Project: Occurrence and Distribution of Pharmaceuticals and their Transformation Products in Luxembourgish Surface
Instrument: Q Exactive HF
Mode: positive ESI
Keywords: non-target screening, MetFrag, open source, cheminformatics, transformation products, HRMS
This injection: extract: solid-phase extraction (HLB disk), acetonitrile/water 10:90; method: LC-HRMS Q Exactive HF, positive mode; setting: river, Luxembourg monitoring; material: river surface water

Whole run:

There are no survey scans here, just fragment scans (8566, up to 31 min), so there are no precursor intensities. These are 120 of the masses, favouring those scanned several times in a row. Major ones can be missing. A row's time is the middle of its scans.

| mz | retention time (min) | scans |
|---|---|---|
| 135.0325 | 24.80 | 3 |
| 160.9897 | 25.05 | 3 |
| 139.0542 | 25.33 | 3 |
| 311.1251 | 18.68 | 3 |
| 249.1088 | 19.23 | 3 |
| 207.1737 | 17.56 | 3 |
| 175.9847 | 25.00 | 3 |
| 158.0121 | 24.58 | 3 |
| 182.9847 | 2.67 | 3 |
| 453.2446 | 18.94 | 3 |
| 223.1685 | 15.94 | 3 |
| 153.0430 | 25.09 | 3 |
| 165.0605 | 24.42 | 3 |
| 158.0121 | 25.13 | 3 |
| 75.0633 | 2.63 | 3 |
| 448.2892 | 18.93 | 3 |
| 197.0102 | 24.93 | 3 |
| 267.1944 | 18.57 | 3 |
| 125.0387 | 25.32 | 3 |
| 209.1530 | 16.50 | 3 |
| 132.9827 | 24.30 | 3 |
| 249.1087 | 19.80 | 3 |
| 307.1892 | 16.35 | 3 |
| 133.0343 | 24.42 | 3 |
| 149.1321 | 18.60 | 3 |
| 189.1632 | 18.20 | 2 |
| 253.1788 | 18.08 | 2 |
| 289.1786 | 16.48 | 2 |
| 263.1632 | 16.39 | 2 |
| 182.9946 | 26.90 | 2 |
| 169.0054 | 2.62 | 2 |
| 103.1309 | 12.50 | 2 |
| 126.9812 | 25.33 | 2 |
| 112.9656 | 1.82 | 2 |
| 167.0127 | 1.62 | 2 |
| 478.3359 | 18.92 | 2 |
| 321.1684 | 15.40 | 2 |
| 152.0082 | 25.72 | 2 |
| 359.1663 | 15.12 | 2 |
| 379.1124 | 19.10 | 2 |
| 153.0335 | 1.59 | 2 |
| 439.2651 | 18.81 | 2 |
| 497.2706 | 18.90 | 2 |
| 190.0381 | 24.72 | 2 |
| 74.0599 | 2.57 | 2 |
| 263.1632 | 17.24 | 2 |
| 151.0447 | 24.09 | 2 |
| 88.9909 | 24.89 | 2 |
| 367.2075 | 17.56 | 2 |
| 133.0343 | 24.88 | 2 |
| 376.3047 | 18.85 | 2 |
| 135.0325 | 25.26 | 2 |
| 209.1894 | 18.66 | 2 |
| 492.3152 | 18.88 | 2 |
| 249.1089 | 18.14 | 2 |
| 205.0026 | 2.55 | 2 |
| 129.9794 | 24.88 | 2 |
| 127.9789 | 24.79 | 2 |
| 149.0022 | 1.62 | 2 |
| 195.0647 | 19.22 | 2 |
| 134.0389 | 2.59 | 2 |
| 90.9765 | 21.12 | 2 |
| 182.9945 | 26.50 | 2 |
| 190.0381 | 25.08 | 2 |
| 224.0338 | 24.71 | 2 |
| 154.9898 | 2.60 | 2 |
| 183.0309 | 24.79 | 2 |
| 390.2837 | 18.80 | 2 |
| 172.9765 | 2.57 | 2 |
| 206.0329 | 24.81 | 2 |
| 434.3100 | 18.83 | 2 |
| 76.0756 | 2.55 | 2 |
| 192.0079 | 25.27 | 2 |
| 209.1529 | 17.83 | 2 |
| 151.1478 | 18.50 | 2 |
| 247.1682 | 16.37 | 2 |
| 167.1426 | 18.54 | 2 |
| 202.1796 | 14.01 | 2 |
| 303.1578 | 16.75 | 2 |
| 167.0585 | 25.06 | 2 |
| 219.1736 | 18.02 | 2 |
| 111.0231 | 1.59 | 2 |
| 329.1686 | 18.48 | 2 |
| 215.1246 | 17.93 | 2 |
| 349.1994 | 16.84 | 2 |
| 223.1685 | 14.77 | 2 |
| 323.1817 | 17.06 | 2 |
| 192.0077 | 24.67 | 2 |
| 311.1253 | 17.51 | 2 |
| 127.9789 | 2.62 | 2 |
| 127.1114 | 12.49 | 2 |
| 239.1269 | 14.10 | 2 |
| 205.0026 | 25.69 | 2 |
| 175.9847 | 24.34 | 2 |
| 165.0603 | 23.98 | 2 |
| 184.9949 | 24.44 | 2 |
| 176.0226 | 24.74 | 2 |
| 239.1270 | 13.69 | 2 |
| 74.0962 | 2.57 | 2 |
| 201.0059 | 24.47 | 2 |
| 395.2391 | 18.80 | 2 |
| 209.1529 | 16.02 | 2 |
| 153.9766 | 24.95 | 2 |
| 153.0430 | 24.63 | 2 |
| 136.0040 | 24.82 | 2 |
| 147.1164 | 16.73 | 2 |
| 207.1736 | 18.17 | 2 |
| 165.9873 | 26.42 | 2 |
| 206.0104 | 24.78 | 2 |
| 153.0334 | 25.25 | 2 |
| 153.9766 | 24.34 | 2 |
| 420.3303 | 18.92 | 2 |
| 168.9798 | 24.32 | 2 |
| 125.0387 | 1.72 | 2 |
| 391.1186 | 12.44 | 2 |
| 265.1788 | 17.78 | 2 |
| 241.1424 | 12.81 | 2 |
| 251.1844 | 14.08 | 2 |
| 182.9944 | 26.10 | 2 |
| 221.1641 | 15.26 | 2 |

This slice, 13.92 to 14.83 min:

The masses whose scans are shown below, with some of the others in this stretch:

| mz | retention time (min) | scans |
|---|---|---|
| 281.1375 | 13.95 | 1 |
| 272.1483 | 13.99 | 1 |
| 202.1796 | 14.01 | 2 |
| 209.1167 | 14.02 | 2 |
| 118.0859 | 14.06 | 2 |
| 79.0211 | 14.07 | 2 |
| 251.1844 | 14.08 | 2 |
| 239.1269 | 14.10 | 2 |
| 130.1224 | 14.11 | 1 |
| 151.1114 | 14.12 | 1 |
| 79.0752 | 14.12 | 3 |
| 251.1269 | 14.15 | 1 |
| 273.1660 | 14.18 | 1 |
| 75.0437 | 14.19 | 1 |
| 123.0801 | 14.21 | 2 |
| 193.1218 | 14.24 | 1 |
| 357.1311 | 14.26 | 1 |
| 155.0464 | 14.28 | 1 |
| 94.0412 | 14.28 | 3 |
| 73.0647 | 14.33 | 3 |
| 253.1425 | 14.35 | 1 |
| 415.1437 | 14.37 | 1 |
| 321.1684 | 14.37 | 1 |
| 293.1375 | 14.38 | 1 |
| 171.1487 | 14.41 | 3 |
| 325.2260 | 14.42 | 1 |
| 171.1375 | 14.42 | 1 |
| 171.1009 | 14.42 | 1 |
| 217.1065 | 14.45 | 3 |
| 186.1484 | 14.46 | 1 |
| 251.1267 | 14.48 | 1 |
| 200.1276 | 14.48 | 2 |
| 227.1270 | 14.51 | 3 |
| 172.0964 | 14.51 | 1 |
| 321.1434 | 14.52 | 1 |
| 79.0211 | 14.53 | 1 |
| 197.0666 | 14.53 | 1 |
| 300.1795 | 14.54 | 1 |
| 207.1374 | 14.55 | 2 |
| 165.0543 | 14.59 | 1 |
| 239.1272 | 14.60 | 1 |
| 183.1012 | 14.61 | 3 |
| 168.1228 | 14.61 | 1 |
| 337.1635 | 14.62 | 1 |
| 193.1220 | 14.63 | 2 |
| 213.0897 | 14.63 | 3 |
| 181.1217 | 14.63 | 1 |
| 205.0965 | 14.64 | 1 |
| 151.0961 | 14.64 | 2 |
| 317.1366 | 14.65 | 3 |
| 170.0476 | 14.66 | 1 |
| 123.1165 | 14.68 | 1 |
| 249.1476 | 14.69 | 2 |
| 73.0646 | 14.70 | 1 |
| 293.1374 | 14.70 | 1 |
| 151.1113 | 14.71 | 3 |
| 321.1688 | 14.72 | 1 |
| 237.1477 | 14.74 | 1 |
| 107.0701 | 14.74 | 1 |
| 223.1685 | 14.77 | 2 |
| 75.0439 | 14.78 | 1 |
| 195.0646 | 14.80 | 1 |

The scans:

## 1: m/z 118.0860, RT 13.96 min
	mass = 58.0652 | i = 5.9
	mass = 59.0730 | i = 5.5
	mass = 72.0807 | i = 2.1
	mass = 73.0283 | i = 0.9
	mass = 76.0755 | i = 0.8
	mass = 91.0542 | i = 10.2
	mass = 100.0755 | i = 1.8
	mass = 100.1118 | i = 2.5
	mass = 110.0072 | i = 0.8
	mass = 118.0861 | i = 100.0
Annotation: Ion formula C5H12NO2+; adduct and structure open. Confidence 1.00.
Assigned peaks:
- 58.0652: C3H8N+ (C2H4O2 lost)
- 72.0807: C4H10N+ (CH2O2 lost)
- 73.0283: C3H5O2+ (C2H7N lost)
- 76.0755: C3H10NO+ (C2H2O lost)
- 100.0755: C5H10NO+ (H2O lost)
- 118.0861: C5H12NO2+ precursor

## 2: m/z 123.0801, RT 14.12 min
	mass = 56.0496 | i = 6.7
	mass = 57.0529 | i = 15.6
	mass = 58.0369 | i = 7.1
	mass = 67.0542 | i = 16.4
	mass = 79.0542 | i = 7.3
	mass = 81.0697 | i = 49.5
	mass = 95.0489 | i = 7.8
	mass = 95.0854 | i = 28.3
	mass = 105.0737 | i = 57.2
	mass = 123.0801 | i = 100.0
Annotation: Likely formula C8H10O ([M+H]+, ion C8H11O+). Confidence 0.93. Class: Phenols.
Structure candidates for C8H10O [M+H]+, most likely first:
- 3,4-Xylenol, Cc1ccc(O)cc1C: 0.06
- 2-Methylbenzyl alcohol, Cc1ccccc1CO: 0.04
- 2,4-dimethylphenol, Cc1ccc(O)c(C)c1: 0.04
- 4-Ethylphenol, CCc1ccc(O)cc1: 0.04
- 2,6-Xylenol, Cc1cccc(C)c1O: 0.04
- something else: 0.78
Assigned peaks:
- 67.0542: C5H7+ (C3H4O lost)
- 79.0542: C6H7+ (C2H4O lost)
- 81.0697: C6H9+ (C2H2O lost)
- 95.0489: C6H7O+ (C2H4 lost)
- 95.0854: C7H11+ (CO lost)
- 123.0801: C8H11O+ precursor

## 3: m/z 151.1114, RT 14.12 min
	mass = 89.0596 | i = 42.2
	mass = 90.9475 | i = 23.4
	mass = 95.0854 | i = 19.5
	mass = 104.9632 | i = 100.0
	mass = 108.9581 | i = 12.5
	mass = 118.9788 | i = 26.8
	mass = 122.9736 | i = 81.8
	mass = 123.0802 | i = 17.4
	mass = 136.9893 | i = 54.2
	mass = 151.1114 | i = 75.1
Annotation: Ion formula probably C10H15O+. Some main peaks are unassigned, so the spectrum may be mixed.

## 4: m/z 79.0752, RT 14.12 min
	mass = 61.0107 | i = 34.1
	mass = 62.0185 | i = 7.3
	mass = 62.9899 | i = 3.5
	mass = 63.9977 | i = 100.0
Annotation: Ion formula probably C3H11O2+. Another ion of the same compound would help confirm this.

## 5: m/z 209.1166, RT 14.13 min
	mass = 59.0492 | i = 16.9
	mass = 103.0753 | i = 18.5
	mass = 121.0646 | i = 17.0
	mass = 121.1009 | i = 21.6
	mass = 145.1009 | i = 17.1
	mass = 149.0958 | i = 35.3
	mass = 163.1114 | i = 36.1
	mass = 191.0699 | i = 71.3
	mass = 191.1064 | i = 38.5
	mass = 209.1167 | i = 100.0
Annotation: Ion formula C12H17O3+; adduct and structure open. Confidence 1.00.
Assigned peaks:
- 59.0492: C3H7O+
- 103.0753: C5H11O2+
- 121.0646: C8H9O+ (C4H8O2 lost)
- 121.1009: C9H13+ (C3H4O3 lost)
- 145.1009: C11H13+ (CH2O2 + H2O lost)
- 149.0958: C10H13O+ (C2H4O2 lost)
- 163.1114: C11H15O+ (CH2O2 lost)
- 191.1064: C12H15O2+ (H2O lost)
- 209.1167: C12H17O3+ precursor

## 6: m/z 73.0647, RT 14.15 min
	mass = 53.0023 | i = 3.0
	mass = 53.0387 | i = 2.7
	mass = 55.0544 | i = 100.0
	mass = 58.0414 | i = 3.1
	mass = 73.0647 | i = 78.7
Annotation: Likely formula C4H8O ([M+H]+, ion C4H9O+). Confidence 0.95. Class: Organooxygen compounds.
Structure candidates for C4H8O [M+H]+, most likely first:
- Butanone, CCC(C)=O: 0.47
- 2-methylpropanal, CC(C)C=O: 0.11
- something else: 0.42
Assigned peaks:
- 55.0544: C4H7+ (H2O lost)
- 73.0647: C4H9O+ precursor

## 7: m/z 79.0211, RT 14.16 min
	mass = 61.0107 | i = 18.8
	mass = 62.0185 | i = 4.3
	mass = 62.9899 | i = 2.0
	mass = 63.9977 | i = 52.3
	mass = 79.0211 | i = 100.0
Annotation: [M+H]+ of C2H6OS: Dimethyl sulfoxide, C[S+](C)[O-]. Confidence 0.90.
Structure candidates for C2H6OS [M+H]+, most likely first:
- Dimethyl sulfoxide, C[S+](C)[O-]: 0.90
- something else: 0.10
Assigned peaks:
- 61.0107: C2H5S+ (H2O lost)
- 79.0211: C2H7OS+ precursor

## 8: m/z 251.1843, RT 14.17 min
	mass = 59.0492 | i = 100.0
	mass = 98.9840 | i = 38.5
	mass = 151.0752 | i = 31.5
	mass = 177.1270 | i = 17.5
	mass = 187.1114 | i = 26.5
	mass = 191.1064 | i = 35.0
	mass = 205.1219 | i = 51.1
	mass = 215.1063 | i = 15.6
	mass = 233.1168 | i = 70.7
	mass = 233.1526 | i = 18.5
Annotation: Ion formula probably C12H27O5+. A better scan would help confirm this.

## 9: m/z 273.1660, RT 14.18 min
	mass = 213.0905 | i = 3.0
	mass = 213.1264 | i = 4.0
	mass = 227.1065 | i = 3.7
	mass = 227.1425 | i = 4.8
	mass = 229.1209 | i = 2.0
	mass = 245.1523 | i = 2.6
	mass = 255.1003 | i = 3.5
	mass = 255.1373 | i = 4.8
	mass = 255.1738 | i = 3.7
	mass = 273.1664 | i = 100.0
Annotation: Ion formula probably C12H26NaO5+. Another ion of the same compound would help confirm this.

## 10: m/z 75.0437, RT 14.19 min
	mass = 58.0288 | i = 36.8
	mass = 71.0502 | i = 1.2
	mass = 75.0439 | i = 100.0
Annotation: Ion formula C3H7O2+; adduct and structure open. A better scan would help confirm this.

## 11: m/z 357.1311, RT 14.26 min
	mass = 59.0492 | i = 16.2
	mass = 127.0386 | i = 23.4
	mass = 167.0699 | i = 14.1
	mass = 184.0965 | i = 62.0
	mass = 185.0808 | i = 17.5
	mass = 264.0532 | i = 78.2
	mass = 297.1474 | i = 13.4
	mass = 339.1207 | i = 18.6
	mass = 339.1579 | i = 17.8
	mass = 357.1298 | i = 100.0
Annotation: Losses from the precursor: H2O to 339.1207. By mass alone: 127.0386 C6H7O3+, 59.0492 C3H7O+. Ranked ion formulas (unconfirmed): C12H25N2O8S+, score 0.30. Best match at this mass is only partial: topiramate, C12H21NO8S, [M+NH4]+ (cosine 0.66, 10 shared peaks).

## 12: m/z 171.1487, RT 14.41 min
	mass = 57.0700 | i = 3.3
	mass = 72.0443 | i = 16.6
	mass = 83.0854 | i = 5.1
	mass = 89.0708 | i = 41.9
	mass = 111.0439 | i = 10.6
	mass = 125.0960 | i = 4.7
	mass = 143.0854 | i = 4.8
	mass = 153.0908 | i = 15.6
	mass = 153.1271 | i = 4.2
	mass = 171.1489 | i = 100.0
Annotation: [M+H]+ of C9H18N2O; a weak lead is 3-Cyclohexyl-1,1-dimethylurea, CN(C)C(=O)NC1CCCCC1 or something close to it. Confidence 0.55.
Structure candidates for C9H18N2O [M+H]+, most likely first:
- 3-Cyclohexyl-1,1-dimethylurea, CN(C)C(=O)NC1CCCCC1: 0.28
- something else: 0.72
Assigned peaks:
- 57.0700: C4H9+
- 72.0443: C3H6NO+ (C6H13N lost)
- 83.0854: C6H11+ (C3H8N2O lost)
- 89.0708: C3H9N2O+ (C6H10 lost)
- 125.0960: C8H13O+ (CH6N2 lost)
- 171.1489: C9H19N2O+ precursor

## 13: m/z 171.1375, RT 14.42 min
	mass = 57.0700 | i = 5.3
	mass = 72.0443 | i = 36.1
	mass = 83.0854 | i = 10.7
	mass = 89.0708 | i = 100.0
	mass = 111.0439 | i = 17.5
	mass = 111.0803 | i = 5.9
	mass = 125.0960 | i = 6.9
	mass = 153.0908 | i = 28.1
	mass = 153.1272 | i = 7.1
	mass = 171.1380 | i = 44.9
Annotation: Likely formula C10H18O2 ([M+H]+, ion C10H19O2+).

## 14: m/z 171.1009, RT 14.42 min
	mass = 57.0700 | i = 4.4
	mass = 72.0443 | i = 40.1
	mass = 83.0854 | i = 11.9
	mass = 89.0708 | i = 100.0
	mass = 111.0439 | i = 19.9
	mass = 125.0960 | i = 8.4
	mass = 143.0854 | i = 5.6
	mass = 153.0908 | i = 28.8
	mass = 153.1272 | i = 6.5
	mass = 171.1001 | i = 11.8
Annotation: Likely formula C9H14O3 ([M+H]+, ion C9H15O3+).

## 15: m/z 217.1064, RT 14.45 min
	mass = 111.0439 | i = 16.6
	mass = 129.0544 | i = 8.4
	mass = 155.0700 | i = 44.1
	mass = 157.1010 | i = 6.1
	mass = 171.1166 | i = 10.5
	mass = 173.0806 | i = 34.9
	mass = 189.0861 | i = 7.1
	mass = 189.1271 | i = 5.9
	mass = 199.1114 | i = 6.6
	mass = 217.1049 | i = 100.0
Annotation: By mass alone: 173.0806 C8H13O4+, 155.0700 C8H11O3+, 129.0544 C6H9O3+, 111.0439 C6H7O2+. No confident formula. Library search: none.

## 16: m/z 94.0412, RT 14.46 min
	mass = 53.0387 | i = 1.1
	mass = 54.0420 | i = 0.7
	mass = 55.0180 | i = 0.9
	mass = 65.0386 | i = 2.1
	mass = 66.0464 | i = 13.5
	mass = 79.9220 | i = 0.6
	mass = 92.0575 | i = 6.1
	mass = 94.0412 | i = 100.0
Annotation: Losses from the precursor: CO to 66.0464. By mass alone: 65.0386 C5H5+, 55.0180 C3H3O+, 53.0387 C4H5+. No confident formula. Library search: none.

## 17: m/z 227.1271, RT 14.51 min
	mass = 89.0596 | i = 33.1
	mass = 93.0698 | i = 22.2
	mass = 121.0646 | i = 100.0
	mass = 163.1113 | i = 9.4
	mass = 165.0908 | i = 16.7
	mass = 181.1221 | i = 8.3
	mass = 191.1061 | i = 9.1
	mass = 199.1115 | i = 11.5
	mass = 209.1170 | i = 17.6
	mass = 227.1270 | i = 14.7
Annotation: Tentatively 2-[2-(2-phenoxyethoxy)ethoxy]ethanol, OCCOCCOCCOc1ccccc1 (C12H18O4, [M+H]+). Confidence 0.57.
Structure candidates for C12H18O4 [M+H]+, most likely first:
- 2-[2-(2-phenoxyethoxy)ethoxy]ethanol, OCCOCCOCCOc1ccccc1: 0.57
- 2-[1-(2-phenoxyethoxy)ethoxy]ethanol, CC(OCCO)OCCOc1ccccc1: 0.05
- something else: 0.38
Assigned peaks:
- 89.0596: C4H9O2+
- 93.0698: C7H9+
- 121.0646: C8H9O+
- 163.1113: C11H15O+ (CH2O2 + H2O lost)
- 165.0908: C10H13O2+ (C2H6O2 lost)
- 181.1221: C11H17O2+ (CH2O2 lost)
- 191.1061: C12H15O2+ (2 H2O lost)
- 209.1170: C12H17O3+ (H2O lost)
- 227.1270: C12H19O4+ precursor

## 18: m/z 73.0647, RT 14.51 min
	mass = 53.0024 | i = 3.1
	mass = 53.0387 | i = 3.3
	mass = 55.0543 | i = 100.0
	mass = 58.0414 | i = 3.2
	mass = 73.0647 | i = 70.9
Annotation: Likely formula C4H8O ([M+H]+, ion C4H9O+). Confidence 0.95.
Structure candidates for C4H8O [M+H]+, most likely first:
- Butanone, CCC(C)=O: 0.47
- 2-methylpropanal, CC(C)C=O: 0.11
- something else: 0.42
Assigned peaks:
- 55.0543: C4H7+ (H2O lost)
- 73.0647: C4H9O+ precursor

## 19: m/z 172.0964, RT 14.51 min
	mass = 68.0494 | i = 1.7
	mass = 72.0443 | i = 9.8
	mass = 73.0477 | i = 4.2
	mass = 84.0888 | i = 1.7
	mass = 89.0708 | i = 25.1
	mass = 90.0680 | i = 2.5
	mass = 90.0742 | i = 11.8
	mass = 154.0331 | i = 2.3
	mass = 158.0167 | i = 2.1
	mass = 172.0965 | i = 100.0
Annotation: Ion formula probably C8H14NO3+. Possibly formed in the source.

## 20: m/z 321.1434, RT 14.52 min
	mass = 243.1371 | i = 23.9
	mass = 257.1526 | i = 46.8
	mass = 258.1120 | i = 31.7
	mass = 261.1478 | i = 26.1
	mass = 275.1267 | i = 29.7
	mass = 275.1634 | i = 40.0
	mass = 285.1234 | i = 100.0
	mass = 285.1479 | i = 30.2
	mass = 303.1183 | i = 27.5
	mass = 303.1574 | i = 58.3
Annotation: Ion formula probably C16H21N2O5+. This spectrum alone may not be enough to confirm it. Confidence 0.53.
Assigned peaks:
- 258.1120: C15H16NO3+ (CH5NO2 lost)
- 285.1234: C16H17N2O3+ (2 H2O lost)

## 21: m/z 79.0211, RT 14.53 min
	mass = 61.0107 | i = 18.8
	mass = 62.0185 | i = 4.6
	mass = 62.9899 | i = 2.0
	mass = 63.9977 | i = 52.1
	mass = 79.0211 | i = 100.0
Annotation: [M+H]+ of C2H6OS: Dimethyl sulfoxide, C[S+](C)[O-]. Confidence 0.90.
Structure candidates for C2H6OS [M+H]+, most likely first:
- Dimethyl sulfoxide, C[S+](C)[O-]: 0.90
- something else: 0.10
Assigned peaks:
- 61.0107: C2H5S+ (H2O lost)
- 79.0211: C2H7OS+ precursor

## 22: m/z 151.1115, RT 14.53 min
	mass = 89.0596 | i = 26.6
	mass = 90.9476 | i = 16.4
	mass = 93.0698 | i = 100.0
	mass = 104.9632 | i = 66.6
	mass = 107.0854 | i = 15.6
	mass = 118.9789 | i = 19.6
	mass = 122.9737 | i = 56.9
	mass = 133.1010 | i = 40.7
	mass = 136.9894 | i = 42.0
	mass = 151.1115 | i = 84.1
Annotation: Ion formula probably C10H15O+.

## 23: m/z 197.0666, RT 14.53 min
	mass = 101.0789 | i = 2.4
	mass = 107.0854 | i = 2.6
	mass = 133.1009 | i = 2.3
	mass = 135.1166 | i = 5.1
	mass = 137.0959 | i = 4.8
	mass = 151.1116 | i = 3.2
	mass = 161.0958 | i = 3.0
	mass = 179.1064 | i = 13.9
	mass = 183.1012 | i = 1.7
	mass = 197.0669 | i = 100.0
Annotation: No confident formula. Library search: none.

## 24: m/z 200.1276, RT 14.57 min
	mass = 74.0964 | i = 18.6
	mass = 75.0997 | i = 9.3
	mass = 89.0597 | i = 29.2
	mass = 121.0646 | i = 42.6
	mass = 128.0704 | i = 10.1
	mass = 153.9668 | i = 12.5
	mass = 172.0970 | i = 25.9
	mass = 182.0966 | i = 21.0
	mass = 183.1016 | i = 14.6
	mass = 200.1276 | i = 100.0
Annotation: Ion formula probably C10H18NO3+. Confidence 0.87.
Assigned peaks:
- 89.0597: C4H9O2+
- 121.0646: C8H9O+
- 172.0970: C8H14NO3+ (C2H4 lost)
- 183.1016: C10H15O3+ (NH3 lost)
- 200.1276: C10H18NO3+ precursor

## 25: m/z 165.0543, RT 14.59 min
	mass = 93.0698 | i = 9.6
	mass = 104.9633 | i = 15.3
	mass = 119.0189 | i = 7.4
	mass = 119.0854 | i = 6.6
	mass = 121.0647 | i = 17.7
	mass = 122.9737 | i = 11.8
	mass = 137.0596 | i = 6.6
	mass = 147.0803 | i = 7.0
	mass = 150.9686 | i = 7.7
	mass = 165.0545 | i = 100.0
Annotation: Ion formula probably C9H9O3+.

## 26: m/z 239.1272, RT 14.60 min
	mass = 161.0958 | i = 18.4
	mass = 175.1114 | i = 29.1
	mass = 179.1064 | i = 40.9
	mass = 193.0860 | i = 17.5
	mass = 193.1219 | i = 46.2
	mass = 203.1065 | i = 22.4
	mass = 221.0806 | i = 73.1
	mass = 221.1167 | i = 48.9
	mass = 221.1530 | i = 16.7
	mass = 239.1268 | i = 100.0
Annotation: Likely formula C13H18O4 ([M+H]+, ion C13H19O4+). Confidence 0.85.
Assigned peaks:
- 161.0958: C11H13O+ (C2H6O3 lost)
- 175.1114: C12H15O+ (CH2O2 + H2O lost)
- 179.1064: C11H15O2+ (C2H4O2 lost)
- 193.0860: C11H13O3+ (C2H6O lost)
- 193.1219: C12H17O2+ (CH2O2 lost)
- 203.1065: C13H15O2+ (2 H2O lost)
- 221.1167: C13H17O3+ (H2O lost)
- 239.1268: C13H19O4+ precursor

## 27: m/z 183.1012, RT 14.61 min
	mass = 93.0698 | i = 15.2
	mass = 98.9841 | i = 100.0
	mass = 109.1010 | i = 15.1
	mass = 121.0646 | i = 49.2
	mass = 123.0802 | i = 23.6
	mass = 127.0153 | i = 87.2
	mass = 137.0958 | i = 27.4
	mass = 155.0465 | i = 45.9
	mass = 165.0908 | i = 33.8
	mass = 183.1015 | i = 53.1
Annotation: Likely formula C10H14O3 ([M+H]+, ion C10H15O3+).

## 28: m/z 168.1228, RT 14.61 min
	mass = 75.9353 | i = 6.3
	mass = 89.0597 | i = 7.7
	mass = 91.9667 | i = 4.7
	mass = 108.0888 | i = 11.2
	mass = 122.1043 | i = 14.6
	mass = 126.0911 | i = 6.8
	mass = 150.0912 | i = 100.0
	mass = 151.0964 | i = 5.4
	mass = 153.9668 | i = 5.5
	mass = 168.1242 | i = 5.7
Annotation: Ion formula probably C6H18NO4+. Another ion of the same compound would help confirm this.

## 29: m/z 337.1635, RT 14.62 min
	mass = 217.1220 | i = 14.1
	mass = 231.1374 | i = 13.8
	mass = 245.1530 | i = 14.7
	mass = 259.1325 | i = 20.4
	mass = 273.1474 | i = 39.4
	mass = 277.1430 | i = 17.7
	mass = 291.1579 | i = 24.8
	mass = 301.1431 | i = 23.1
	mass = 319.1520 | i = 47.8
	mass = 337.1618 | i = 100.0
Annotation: Losses from the precursor: H2O to 319.1520, 2 H2O to 301.1431, CH2O2 to 291.1579, CH2O2 + H2O to 273.1474. No confident formula. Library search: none.

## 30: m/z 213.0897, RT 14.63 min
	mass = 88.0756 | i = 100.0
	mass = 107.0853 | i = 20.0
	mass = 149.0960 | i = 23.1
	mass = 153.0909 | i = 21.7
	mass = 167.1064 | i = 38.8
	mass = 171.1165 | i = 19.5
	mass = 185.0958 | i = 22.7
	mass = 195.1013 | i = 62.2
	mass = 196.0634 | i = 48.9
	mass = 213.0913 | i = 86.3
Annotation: Ion formula probably C14H13O2+. This spectrum alone may not be enough to confirm it.

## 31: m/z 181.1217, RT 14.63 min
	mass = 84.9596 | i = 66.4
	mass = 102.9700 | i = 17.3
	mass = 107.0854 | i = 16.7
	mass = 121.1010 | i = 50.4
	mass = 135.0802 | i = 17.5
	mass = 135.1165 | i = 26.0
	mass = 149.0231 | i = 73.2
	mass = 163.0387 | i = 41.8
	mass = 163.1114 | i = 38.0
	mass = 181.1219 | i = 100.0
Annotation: Likely formula C11H16O2 ([M+H]+, ion C11H17O2+).

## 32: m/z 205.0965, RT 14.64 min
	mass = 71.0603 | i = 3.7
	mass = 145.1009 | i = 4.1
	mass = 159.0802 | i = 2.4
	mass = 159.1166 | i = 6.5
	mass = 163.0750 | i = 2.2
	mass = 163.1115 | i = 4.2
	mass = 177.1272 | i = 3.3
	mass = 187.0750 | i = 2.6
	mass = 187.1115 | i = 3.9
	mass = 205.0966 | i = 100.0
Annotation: Likely formula C11H12N2O2 ([M+H]+, ion C11H13N2O2+).

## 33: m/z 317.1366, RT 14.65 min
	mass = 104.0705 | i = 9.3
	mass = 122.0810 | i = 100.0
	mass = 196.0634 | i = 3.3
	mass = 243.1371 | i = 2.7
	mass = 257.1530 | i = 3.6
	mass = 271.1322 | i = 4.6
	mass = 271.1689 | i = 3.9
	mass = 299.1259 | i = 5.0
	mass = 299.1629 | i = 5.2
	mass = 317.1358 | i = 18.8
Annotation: Ion formula probably C16H22NaO5+. Another ion of the same compound would help confirm this. Some main peaks are unassigned, so the spectrum may be mixed.

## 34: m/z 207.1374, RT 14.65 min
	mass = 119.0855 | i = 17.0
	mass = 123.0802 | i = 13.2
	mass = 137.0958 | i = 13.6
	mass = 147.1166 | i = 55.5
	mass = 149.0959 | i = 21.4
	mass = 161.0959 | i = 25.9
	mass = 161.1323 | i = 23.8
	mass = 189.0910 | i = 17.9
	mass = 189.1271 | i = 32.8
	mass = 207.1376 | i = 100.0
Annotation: Ion formula C13H19O2+; adduct and structure open. Confidence 1.00.
Assigned peaks:
- 119.0855: C9H11+ (C4H8O2 lost)
- 123.0802: C8H11O+ (C5H8O lost)
- 137.0958: C9H13O+ (C4H6O lost)
- 147.1166: C11H15+ (C2H4O2 lost)
- 149.0959: C10H13O+ (C3H6O lost)
- 161.0959: C11H13O+ (C2H6O lost)
- 161.1323: C12H17+ (CH2O2 lost)
- 189.1271: C13H17O+ (H2O lost)
- 207.1376: C13H19O2+ precursor

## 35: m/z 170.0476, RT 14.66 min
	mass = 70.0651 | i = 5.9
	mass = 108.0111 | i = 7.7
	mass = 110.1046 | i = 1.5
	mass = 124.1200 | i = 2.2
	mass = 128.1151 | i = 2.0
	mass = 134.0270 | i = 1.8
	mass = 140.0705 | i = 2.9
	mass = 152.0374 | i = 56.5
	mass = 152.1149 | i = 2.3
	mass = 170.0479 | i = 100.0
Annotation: Tentatively 2-(2-hydroxyethylamino)ethanesulfonic acid, O=S(=O)(O)CCNCCO (C4H11NO4S, [M+H]+). This spectrum alone may not be enough to confirm it. Confidence 0.52.
Structure candidates for C4H11NO4S [M+H]+, most likely first:
- 2-(2-hydroxyethylamino)ethanesulfonic acid, O=S(=O)(O)CCNCCO: 0.52
- something else: 0.48
Assigned peaks:
- 70.0651: C4H8N+
- 108.0111: C2H6NO2S+ (C2H6O2 lost)
- 152.0374: C4H10NO3S+ (H2O lost)
- 170.0479: C4H12NO4S+ precursor

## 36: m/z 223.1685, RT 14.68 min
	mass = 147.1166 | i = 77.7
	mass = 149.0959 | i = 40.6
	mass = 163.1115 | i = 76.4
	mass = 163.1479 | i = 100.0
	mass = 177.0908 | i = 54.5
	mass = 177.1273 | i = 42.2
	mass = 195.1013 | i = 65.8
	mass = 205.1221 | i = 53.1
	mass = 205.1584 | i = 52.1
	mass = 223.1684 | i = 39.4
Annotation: Ion formula C14H23O2+; adduct and structure open. Confidence 1.00.
Assigned peaks:
- 147.1166: C11H15+ (C3H8O2 lost)
- 149.0959: C10H13O+ (C4H10O lost)
- 163.1115: C11H15O+ (C3H8O lost)
- 163.1479: C12H19+ (C2H4O2 lost)
- 177.1273: C12H17O+ (C2H6O lost)
- 205.1584: C14H21O+ (H2O lost)
- 223.1684: C14H23O2+ precursor

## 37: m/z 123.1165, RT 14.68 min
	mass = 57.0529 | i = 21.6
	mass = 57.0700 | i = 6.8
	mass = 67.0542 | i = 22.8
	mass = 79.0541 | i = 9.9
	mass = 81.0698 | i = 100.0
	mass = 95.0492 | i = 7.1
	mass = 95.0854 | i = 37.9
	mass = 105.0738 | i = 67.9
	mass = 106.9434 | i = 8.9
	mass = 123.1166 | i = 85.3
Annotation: Ion formula C9H15+; adduct and structure open. Confidence 0.99.
Assigned peaks:
- 57.0700: C4H9+ (C5H6 lost)
- 67.0542: C5H7+ (C4H8 lost)
- 79.0541: C6H7+ (C3H8 lost)
- 81.0698: C6H9+ (C3H6 lost)
- 95.0854: C7H11+ (C2H4 lost)
- 123.1166: C9H15+ precursor

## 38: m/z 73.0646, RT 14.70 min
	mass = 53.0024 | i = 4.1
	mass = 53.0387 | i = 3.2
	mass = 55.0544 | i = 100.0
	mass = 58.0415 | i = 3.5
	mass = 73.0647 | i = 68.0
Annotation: Likely formula C4H8O ([M+H]+, ion C4H9O+). Confidence 0.95. Class: Organooxygen compounds.
Structure candidates for C4H8O [M+H]+, most likely first:
- Butanone, CCC(C)=O: 0.47
- 2-methylpropanal, CC(C)C=O: 0.11
- something else: 0.42
Assigned peaks:
- 55.0544: C4H7+ (H2O lost)
- 73.0647: C4H9O+ precursor

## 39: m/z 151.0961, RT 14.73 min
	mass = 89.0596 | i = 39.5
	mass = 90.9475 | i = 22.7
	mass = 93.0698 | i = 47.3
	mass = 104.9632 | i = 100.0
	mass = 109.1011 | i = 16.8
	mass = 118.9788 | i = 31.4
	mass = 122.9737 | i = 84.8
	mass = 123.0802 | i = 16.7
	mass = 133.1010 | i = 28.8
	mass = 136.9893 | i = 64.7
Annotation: Likely formula C6H14O4 ([M+H]+, ion C6H15O4+). Some main peaks are unassigned, so the spectrum may be mixed.

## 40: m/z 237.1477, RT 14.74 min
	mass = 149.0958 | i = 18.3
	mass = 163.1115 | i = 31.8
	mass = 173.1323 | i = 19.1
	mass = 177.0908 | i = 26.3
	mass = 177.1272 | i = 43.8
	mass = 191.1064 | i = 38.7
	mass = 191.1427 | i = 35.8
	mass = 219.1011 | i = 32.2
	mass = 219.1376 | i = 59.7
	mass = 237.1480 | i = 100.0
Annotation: Likely formula C14H20O3 ([M+H]+, ion C14H21O3+). Confidence 0.80.
Structure candidates for C14H20O3 [M+H]+, most likely first:
- CC(=O)C=C(C)C12OOC(C=C1C)CC2(C)C: 0.17
- foedanolide, CCCCC1C(=O)C(C)=C(C)C12CCC(=O)O2: 0.04
- something else: 0.79
Assigned peaks:
- 149.0958: C10H13O+ (C4H8O2 lost)
- 163.1115: C11H15O+ (C3H6O2 lost)
- 173.1323: C13H17+ (CH2O2 + H2O lost)
- 177.0908: C11H13O2+ (C3H8O lost)
- 177.1272: C12H17O+ (C2H4O2 lost)
- 191.1064: C12H15O2+ (C2H6O lost)
- 191.1427: C13H19O+ (CH2O2 lost)
- 219.1376: C14H19O2+ (H2O lost)
- 237.1480: C14H21O3+ precursor

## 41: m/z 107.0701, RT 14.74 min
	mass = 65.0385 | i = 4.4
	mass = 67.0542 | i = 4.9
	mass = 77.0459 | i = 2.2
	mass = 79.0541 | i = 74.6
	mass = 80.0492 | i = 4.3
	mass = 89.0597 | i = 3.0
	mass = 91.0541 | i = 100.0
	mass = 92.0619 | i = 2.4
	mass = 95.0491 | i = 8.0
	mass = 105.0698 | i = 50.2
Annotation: Ion formula probably C4H11O3+. Another ion of the same compound would help confirm this. Some main peaks are unassigned, so the spectrum may be mixed.

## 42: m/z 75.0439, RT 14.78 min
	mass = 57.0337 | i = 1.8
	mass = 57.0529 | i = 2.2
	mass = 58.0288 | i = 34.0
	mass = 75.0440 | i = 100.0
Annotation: Likely formula C3H6O2 ([M+H]+, ion C3H7O2+).

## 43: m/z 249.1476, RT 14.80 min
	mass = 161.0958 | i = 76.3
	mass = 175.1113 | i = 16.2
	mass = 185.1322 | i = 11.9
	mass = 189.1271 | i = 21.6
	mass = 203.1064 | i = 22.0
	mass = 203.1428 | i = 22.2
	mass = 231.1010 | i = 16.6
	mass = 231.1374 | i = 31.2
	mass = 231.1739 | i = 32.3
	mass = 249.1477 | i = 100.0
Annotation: Likely formula C15H20O3 ([M+H]+, ion C15H21O3+). Confidence 0.94.
Assigned peaks:
- 161.0958: C11H13O+ (C4H8O2 lost)
- 175.1113: C12H15O+ (C3H6O2 lost)
- 185.1322: C14H17+ (CH2O2 + H2O lost)
- 189.1271: C13H17O+ (C2H4O2 lost)
- 203.1064: C13H15O2+ (C2H6O lost)
- 203.1428: C14H19O+ (CH2O2 lost)
- 231.1374: C15H19O2+ (H2O lost)
- 249.1477: C15H21O3+ precursor

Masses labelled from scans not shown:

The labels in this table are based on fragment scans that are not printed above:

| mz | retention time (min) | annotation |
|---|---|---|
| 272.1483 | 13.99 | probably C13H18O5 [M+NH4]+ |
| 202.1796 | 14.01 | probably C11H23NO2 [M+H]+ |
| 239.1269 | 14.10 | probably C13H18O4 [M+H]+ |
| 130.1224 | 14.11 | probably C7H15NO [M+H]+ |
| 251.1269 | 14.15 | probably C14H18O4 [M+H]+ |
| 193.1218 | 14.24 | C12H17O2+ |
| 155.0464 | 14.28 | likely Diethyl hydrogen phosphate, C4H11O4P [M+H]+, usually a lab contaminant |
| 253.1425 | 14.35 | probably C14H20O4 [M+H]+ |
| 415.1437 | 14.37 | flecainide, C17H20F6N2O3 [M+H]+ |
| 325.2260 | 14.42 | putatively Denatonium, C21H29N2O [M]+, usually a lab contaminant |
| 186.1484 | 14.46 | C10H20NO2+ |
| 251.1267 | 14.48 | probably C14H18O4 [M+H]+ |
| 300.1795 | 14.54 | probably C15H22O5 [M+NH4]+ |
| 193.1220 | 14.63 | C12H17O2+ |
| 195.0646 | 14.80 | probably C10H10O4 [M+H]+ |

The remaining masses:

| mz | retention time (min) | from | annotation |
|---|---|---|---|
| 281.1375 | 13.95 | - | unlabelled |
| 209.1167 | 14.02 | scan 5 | C12H17O3+ |
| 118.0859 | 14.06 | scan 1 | C5H12NO2+ |
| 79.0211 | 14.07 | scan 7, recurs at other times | Dimethyl sulfoxide, C2H6OS [M+H]+, usually a lab contaminant (perhaps background, or a peak's tail) |
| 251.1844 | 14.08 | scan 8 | tentatively C12H27O5+ |
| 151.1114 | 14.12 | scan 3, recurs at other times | tentatively C10H15O+ (the spectrum may be mixed) (perhaps background, or a peak's tail) |
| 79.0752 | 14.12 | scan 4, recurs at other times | tentatively C3H11O2+ (perhaps background, or a peak's tail) |
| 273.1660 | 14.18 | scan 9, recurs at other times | tentatively C12H26NaO5+ (perhaps background, or a peak's tail) |
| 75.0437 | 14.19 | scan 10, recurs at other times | probably C3H7O2+ (perhaps background, or a peak's tail) |
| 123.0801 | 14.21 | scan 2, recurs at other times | probably C8H10O [M+H]+ (perhaps background, or a peak's tail) |
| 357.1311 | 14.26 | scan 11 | unlabelled |
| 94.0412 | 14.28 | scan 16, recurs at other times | unlabelled (perhaps background, or a peak's tail) |
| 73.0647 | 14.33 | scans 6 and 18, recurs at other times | probably C4H8O [M+H]+ (perhaps background, or a peak's tail) |
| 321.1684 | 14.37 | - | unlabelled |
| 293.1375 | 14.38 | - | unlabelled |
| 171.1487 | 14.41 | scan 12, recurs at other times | tentatively 3-Cyclohexyl-1,1-dimethylurea or an isomer, C9H18N2O [M+H]+ (perhaps background, or a peak's tail) |
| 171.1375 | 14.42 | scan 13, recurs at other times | probably C10H18O2 [M+H]+ (perhaps background, or a peak's tail) |
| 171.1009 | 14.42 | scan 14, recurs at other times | probably C9H14O3 [M+H]+ (perhaps background, or a peak's tail) |
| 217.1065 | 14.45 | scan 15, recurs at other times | unlabelled (perhaps background, or a peak's tail) |
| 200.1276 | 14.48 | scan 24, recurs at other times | tentatively C10H18NO3+ (perhaps background, or a peak's tail) |
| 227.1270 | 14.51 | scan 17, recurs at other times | tentatively 2-[2-(2-phenoxyethoxy)ethoxy]ethanol, C12H18O4 [M+H]+, usually a lab contaminant (perhaps background, or a peak's tail) |
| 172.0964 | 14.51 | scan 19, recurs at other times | tentatively C8H14NO3+ (perhaps background, or a peak's tail) |
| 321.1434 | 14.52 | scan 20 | tentatively C16H21N2O5+ |
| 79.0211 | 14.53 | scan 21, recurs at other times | Dimethyl sulfoxide, C2H6OS [M+H]+, usually a lab contaminant (perhaps background, or a peak's tail) |
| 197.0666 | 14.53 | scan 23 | unlabelled |
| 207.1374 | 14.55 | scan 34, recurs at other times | C13H19O2+ (perhaps background, or a peak's tail) |
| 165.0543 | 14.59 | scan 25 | tentatively C9H9O3+ |
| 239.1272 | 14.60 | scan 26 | probably C13H18O4 [M+H]+ |
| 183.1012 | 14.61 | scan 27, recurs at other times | probably C10H14O3 [M+H]+ (perhaps background, or a peak's tail) |
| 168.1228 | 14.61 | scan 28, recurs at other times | tentatively C6H18NO4+ (perhaps background, or a peak's tail) |
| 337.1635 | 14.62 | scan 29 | unlabelled |
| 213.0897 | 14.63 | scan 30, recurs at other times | tentatively C14H13O2+ (perhaps background, or a peak's tail) |
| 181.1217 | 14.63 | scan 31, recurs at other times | probably C11H16O2 [M+H]+ (perhaps background, or a peak's tail) |
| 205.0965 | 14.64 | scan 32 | probably C11H12N2O2 [M+H]+ |
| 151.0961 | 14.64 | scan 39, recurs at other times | probably C6H14O4 [M+H]+ (the spectrum may be mixed) (perhaps background, or a peak's tail) |
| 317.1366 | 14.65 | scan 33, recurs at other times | tentatively C16H22NaO5+ (the spectrum may be mixed) (perhaps background, or a peak's tail) |
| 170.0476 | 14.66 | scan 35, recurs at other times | tentatively 2-(2-hydroxyethylamino)ethanesulfonic acid, C4H11NO4S [M+H]+ (perhaps background, or a peak's tail) |
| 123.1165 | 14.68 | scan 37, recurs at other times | C9H15+ (perhaps background, or a peak's tail) |
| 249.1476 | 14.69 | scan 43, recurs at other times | probably C15H20O3 [M+H]+ (perhaps background, or a peak's tail) |
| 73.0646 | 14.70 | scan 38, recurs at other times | probably C4H8O [M+H]+ (perhaps background, or a peak's tail) |
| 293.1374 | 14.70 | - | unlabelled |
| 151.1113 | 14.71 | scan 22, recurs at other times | tentatively C10H15O+ (perhaps background, or a peak's tail) |
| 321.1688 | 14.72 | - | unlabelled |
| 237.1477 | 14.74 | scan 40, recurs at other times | probably C14H20O3 [M+H]+ (perhaps background, or a peak's tail) |
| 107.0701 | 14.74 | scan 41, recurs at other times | tentatively C4H11O3+ (the spectrum may be mixed) (perhaps background, or a peak's tail) |
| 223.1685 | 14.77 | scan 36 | C14H23O2+ |
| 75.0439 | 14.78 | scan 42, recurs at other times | probably C3H6O2 [M+H]+ (perhaps background, or a peak's tail) |